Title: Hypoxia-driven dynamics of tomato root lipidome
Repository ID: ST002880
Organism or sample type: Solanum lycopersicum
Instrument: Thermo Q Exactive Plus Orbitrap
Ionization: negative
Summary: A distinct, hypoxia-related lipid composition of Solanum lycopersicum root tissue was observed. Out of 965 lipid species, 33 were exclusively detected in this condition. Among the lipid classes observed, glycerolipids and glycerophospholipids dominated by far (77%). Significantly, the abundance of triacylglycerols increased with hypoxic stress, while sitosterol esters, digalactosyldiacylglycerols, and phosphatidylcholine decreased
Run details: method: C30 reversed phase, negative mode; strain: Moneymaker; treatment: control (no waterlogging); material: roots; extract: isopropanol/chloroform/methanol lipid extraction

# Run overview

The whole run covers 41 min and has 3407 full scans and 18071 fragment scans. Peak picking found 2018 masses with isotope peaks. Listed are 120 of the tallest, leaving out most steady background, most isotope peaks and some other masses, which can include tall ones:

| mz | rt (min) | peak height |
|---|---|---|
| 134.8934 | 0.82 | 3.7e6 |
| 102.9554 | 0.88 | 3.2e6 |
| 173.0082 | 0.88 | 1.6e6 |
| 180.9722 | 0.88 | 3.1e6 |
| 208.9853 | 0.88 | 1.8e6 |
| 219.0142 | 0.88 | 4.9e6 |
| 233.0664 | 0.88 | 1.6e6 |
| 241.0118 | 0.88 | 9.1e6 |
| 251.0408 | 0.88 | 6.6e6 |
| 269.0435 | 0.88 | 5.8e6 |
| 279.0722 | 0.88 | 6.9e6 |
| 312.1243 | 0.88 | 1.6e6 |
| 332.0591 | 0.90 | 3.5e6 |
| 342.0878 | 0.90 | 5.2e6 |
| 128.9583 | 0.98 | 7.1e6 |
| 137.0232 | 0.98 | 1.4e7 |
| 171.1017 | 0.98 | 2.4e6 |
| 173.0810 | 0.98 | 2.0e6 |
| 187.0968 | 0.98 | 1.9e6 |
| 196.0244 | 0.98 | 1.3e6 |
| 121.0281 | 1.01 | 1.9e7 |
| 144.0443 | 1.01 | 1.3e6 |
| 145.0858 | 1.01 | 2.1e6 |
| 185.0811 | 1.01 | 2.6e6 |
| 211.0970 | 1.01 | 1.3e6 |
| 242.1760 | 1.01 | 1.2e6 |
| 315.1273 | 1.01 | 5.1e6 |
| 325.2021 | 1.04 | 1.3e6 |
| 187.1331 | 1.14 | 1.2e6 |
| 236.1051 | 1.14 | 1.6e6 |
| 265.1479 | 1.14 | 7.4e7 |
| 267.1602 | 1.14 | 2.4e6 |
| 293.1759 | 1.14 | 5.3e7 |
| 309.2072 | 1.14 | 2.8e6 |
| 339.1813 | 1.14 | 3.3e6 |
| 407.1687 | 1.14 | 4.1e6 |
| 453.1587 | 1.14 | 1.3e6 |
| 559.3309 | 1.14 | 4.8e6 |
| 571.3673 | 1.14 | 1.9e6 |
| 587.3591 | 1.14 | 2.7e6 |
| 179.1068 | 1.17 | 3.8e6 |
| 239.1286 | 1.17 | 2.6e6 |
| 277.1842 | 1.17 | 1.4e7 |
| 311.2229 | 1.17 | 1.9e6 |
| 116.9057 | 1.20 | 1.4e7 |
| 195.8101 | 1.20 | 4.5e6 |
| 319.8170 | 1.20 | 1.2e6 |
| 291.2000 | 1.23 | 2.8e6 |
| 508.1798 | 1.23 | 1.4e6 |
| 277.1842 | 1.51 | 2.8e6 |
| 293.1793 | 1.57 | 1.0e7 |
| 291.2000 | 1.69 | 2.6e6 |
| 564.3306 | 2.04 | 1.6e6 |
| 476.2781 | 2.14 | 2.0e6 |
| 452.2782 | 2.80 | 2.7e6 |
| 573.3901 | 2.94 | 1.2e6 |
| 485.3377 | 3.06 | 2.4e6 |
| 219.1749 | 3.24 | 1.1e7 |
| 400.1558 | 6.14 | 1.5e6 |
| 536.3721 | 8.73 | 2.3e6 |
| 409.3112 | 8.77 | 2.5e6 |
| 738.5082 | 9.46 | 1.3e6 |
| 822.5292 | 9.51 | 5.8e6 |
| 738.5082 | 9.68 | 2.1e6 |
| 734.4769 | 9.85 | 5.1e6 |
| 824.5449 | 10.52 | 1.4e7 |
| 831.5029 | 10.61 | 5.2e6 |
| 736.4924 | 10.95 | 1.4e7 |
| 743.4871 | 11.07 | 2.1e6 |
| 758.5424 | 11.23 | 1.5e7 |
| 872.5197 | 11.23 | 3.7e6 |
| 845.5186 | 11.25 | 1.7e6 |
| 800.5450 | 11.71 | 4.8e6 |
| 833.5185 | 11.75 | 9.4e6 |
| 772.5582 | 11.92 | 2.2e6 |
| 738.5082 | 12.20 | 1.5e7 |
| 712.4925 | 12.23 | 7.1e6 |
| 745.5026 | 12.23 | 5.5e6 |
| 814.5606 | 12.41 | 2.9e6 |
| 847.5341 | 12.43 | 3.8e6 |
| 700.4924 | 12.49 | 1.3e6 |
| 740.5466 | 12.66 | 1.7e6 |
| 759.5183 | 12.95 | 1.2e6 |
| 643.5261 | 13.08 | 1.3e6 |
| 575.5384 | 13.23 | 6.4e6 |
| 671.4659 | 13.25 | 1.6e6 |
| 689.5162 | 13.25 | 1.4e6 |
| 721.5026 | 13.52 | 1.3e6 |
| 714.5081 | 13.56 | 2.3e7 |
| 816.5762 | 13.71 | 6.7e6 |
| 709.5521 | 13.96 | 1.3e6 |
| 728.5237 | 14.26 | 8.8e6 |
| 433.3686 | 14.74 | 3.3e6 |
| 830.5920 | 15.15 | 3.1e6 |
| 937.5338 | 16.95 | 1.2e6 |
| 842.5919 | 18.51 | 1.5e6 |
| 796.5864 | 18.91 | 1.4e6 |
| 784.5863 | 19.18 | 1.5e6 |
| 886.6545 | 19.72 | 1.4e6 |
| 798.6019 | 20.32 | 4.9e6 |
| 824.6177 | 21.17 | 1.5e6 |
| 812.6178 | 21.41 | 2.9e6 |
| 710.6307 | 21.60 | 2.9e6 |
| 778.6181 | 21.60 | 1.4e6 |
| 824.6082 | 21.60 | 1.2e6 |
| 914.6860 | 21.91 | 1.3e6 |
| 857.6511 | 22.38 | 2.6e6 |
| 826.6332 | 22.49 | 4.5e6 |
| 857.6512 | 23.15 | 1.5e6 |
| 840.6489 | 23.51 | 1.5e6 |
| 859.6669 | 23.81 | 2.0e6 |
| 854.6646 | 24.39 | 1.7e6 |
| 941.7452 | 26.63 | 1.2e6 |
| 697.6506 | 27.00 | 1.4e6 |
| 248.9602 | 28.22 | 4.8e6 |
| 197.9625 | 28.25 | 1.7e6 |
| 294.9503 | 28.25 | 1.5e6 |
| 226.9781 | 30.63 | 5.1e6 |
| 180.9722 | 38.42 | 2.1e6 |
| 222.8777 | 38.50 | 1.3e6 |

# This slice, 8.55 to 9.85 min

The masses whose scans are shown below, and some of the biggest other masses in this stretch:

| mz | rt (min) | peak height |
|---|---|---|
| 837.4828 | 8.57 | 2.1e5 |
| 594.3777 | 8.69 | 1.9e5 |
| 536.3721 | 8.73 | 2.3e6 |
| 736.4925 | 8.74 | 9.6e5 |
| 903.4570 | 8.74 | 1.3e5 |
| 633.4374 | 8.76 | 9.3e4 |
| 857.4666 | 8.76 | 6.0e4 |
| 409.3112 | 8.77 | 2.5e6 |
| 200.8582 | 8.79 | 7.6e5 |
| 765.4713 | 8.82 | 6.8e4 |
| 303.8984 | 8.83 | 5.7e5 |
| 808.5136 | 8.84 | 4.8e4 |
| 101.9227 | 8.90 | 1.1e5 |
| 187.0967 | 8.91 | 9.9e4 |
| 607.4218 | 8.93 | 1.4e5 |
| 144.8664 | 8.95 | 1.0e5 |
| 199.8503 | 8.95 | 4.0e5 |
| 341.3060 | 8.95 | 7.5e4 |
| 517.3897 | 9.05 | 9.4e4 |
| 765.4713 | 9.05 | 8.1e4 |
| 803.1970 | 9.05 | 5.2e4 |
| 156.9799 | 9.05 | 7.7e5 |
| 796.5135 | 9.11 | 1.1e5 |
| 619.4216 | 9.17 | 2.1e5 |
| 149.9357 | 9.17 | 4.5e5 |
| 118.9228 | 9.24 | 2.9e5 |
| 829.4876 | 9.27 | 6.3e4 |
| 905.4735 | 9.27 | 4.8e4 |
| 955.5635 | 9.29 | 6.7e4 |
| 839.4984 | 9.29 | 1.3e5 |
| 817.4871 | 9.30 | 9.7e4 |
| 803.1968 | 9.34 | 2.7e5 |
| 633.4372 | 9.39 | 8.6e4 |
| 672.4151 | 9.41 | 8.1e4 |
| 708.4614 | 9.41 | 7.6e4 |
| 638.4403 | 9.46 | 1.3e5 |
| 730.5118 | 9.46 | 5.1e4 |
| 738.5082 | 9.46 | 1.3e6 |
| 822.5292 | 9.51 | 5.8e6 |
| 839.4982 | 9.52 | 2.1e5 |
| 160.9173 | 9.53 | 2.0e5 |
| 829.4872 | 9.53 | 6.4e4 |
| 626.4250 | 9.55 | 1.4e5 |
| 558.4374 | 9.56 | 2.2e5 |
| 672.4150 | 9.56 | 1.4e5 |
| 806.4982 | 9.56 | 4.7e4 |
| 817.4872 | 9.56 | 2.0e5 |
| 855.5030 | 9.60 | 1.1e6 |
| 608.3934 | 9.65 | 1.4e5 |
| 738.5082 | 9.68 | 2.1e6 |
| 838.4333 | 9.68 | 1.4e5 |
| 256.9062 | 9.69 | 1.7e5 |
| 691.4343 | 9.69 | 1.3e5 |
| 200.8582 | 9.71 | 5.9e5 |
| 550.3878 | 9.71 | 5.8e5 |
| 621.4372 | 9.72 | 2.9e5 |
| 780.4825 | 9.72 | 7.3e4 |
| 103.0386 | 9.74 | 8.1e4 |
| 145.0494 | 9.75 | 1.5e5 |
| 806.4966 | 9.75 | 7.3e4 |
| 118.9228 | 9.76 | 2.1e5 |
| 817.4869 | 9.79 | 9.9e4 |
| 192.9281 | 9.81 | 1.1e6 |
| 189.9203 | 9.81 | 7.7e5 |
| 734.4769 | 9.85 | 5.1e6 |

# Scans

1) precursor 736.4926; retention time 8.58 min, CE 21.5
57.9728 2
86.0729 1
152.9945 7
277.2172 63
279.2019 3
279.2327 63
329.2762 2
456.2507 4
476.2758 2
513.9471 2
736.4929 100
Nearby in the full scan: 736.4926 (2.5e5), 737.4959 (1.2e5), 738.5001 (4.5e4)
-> Likely formula C41H72NO8P ([M-H]-, ion C41H71NO8P-). Likely class: Glycerophospholipids.
Annotated peaks: 736.4929 C41H71NO8P- (precursor); 456.2507 C23H39NO6P-; 279.2327 C18H31O2-; 277.2172 C18H29O2-

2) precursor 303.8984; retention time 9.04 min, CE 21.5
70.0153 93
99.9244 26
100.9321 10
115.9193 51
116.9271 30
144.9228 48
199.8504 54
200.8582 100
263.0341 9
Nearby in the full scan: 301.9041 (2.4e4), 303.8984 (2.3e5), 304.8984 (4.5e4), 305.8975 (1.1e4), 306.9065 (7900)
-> Reads as inorganic or metal-containing ion.

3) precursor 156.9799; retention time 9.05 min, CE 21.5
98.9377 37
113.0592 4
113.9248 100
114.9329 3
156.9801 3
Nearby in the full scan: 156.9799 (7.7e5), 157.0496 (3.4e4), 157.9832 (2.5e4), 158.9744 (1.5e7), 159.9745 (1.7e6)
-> Reads as inorganic or metal-containing ion.

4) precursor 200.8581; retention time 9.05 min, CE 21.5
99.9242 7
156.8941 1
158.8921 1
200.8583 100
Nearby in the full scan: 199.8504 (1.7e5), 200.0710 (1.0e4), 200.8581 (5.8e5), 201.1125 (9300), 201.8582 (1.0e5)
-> Reads as inorganic or metal-containing ion.

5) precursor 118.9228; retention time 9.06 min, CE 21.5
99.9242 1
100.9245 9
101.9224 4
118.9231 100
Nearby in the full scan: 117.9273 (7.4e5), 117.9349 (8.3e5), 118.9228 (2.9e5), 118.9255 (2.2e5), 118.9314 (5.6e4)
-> Reads as inorganic or metal-containing ion. The spectrum may be mixed.

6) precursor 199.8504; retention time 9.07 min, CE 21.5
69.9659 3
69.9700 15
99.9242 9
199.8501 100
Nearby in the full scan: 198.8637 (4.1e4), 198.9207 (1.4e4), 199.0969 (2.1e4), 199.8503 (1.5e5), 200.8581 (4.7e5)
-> Reads as inorganic or metal-containing ion.

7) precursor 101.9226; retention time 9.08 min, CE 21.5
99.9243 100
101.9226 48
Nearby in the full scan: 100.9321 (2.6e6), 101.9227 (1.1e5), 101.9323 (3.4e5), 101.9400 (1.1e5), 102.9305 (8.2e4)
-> Reads as inorganic or metal-containing ion. A better scan would help confirm this. The spectrum may be mixed.

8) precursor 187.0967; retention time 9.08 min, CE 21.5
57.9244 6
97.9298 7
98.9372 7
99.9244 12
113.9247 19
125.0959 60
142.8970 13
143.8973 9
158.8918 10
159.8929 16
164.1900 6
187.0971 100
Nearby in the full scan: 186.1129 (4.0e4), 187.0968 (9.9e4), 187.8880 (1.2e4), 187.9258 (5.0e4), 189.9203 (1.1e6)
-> Reads as inorganic or metal-containing ion. A better scan would help confirm this.

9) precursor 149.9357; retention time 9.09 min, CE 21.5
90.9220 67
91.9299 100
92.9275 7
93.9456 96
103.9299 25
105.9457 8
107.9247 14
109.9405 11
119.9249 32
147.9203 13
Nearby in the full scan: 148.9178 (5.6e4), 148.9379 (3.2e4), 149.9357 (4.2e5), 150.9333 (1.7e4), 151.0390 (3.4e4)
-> Reads as inorganic or metal-containing ion.

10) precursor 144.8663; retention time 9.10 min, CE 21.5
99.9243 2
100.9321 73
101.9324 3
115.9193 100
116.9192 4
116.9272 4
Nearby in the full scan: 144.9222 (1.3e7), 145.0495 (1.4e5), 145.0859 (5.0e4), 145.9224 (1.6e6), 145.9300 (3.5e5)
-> Reads as inorganic or metal-containing ion. The spectrum may be mixed.

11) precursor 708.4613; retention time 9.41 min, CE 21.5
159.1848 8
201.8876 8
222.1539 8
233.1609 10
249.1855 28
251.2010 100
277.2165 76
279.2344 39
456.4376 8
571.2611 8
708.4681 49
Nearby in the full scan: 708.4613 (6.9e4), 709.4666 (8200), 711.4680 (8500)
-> Likely formula C39H68NO8P ([M-H]-, ion C39H67NO8P-). Likely class: Glycerophospholipids.
Annotated peaks: 708.4681 C39H67NO8P- (precursor); 277.2165 C18H29O2-; 251.2010 C16H27O2-; 249.1855 C16H25O2-

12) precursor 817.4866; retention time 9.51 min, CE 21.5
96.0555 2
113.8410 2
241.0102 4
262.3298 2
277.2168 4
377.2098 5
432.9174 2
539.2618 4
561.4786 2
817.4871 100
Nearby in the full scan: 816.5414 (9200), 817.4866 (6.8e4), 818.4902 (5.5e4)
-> Likely formula C42H75O13P ([M-H]-, ion C42H74O13P-). Likely class: Glycerophospholipids.
Annotated peaks: 817.4871 C42H74O13P- (precursor); 539.2618 C24H44O11P-; 377.2098 C18H34O6P-; 277.2168 C18H29O2-

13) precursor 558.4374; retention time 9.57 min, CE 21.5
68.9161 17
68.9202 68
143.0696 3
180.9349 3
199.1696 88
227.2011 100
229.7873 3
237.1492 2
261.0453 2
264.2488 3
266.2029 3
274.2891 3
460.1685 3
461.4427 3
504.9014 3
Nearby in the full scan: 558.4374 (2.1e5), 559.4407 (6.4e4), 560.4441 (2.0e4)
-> Ion formula probably C31H60NO7-. A better scan would help confirm this.
Annotated peaks: 227.2011 C14H27O2-; 199.1696 C12H23O2-

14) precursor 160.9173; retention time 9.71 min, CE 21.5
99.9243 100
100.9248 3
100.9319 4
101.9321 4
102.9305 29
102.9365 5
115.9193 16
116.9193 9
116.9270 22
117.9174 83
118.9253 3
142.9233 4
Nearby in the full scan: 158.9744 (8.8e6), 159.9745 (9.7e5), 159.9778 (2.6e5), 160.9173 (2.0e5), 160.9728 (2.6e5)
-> Reads as inorganic or metal-containing ion. The spectrum may be mixed.

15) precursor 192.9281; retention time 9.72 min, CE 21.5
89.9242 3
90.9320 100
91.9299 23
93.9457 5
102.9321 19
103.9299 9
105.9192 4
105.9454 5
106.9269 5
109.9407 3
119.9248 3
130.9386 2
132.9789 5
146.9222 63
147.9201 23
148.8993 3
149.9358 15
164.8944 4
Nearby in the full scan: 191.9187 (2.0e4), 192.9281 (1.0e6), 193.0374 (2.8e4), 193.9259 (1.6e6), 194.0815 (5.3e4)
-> Reads as inorganic or metal-containing ion.

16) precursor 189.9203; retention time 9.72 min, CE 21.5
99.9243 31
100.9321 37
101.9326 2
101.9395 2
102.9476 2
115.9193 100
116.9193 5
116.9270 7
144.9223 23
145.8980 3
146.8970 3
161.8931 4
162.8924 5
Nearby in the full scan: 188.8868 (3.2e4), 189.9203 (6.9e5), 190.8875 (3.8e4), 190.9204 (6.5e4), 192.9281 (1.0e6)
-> Reads as inorganic or metal-containing ion.

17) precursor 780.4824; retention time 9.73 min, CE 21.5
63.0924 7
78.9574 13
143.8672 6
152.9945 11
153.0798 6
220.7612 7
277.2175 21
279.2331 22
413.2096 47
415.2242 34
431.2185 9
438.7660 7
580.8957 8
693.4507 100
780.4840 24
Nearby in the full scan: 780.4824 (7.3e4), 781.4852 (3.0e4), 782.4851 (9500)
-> phosphatidylserine; PS 18:2_18:3; C42H72NO10P; [M-H]-. Double-bond positions are not determined.
Annotated peaks: 780.4840 C42H71NO10P- (precursor); 693.4507 C39H66O8P-; 415.2242 C21H36O6P-; 413.2096 C21H34O6P-; 279.2331 C18H31O2-; 277.2175 C18H29O2-

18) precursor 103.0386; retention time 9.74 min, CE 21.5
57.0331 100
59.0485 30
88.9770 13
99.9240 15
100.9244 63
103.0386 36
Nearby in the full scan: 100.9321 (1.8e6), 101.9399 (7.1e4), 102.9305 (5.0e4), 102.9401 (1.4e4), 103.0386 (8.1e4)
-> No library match. No confident formula. Mass differences fit CO2 to 59.0485, CH2O2 to 57.0331.

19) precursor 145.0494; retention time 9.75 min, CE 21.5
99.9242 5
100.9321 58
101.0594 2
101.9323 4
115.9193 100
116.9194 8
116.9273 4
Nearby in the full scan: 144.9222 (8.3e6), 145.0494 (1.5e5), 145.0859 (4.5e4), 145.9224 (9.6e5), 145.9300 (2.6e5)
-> Reads as inorganic or metal-containing ion. The spectrum may be mixed.

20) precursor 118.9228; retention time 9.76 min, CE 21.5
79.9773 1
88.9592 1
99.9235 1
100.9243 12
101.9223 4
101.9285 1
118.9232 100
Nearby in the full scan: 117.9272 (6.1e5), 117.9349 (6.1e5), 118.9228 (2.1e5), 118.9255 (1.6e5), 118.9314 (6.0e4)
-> Reads as inorganic or metal-containing ion. The spectrum may be mixed.

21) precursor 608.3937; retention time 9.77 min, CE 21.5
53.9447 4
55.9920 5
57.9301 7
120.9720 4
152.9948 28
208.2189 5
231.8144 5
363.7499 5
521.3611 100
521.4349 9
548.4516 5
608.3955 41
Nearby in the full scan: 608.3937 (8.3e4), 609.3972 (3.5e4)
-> Likely the lipid PS O-24:0 (C30H60NO9P, [M-H]-).
Annotated peaks: 608.3955 C30H59NO9P- (precursor); 521.3611 C27H54O7P-; 152.9948 C3H6O5P-

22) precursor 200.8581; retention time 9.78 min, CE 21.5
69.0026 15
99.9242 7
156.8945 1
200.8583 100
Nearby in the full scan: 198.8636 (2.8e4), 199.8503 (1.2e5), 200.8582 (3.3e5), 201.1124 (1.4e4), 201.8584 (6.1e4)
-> Reads as inorganic or metal-containing ion. A better scan would help confirm this.

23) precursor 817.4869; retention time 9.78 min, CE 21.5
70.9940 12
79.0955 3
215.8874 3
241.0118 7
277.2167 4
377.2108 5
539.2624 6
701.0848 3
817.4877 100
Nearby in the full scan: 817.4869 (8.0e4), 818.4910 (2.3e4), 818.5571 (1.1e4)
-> Ion formula probably C42H74O13P-.

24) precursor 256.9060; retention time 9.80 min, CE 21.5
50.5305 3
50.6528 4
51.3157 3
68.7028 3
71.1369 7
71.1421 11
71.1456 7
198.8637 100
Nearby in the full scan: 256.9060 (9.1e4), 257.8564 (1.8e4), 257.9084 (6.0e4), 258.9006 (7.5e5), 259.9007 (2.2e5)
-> Reads as inorganic or metal-containing ion. A better scan would help confirm this.

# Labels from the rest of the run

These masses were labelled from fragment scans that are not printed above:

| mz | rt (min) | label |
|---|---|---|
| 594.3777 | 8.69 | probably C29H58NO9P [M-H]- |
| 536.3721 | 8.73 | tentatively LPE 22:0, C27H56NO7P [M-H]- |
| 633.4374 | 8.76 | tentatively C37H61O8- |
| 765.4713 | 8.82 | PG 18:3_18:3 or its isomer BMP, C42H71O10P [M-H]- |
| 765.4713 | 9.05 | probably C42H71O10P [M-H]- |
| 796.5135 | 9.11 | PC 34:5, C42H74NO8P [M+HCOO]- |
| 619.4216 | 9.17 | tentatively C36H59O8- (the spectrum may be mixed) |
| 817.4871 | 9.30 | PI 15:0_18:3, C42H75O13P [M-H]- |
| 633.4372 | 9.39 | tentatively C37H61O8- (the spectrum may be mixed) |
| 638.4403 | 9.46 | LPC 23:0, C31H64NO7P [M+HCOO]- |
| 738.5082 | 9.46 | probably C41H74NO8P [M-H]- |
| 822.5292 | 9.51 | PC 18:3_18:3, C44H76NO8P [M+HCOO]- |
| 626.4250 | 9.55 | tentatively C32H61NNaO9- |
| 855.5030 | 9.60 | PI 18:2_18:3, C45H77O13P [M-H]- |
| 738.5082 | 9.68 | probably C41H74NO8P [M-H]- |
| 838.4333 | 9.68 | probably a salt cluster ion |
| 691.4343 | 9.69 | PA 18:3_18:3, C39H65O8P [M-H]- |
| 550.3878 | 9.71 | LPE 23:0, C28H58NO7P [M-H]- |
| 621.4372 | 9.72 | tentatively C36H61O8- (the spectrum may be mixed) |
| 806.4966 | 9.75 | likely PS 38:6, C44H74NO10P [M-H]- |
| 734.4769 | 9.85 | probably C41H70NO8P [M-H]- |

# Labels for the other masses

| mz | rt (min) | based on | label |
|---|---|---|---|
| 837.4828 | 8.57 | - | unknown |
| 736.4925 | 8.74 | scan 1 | probably C41H72NO8P [M-H]- |
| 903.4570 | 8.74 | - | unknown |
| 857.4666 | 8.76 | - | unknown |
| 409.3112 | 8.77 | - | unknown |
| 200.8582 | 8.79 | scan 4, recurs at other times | probably an inorganic or metal-containing ion (perhaps background, or a peak's tail) |
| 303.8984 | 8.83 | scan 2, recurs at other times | probably an inorganic or metal-containing ion (perhaps background, or a peak's tail) |
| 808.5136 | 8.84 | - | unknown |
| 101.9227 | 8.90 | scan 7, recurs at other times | probably an inorganic or metal-containing ion (perhaps background, or a peak's tail) |
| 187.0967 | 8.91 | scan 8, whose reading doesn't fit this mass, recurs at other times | unknown (perhaps background, or a peak's tail) |
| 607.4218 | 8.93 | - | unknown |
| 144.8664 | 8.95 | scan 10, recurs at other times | probably an inorganic or metal-containing ion (perhaps background, or a peak's tail) |
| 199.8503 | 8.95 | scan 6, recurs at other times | probably an inorganic or metal-containing ion (perhaps background, or a peak's tail) |
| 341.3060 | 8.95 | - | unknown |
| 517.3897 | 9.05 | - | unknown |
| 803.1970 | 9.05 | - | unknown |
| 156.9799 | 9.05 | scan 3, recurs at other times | probably an inorganic or metal-containing ion (perhaps background, or a peak's tail) |
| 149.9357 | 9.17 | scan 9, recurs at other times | probably an inorganic or metal-containing ion (perhaps background, or a peak's tail) |
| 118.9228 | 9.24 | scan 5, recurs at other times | probably an inorganic or metal-containing ion (perhaps background, or a peak's tail) |
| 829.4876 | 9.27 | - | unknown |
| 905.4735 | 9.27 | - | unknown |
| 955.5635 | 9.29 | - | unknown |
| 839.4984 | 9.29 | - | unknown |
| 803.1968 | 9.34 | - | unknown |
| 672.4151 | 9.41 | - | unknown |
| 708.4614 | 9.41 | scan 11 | probably C39H68NO8P [M-H]- |
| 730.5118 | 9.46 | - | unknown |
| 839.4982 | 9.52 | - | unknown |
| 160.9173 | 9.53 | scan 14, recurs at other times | probably an inorganic or metal-containing ion (perhaps background, or a peak's tail) |
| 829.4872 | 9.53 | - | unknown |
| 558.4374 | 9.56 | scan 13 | tentatively C31H60NO7- |
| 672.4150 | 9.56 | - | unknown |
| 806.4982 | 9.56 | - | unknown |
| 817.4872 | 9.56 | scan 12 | probably C42H75O13P [M-H]- |
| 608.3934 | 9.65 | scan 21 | likely PS O-24:0, C30H60NO9P [M-H]- |
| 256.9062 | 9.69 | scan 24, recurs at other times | probably an inorganic or metal-containing ion (perhaps background, or a peak's tail) |
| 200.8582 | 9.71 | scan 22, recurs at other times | probably an inorganic or metal-containing ion (perhaps background, or a peak's tail) |
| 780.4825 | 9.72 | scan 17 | PS 18:2_18:3, C42H72NO10P [M-H]- |
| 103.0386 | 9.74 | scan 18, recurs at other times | unknown (perhaps background, or a peak's tail) |
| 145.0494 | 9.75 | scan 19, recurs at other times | probably an inorganic or metal-containing ion (perhaps background, or a peak's tail) |
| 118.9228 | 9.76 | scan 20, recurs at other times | probably an inorganic or metal-containing ion (perhaps background, or a peak's tail) |
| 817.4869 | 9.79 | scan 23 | tentatively C42H74O13P- |
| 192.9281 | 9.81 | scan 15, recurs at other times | probably an inorganic or metal-containing ion (perhaps background, or a peak's tail) |
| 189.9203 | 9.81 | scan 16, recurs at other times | probably an inorganic or metal-containing ion (perhaps background, or a peak's tail) |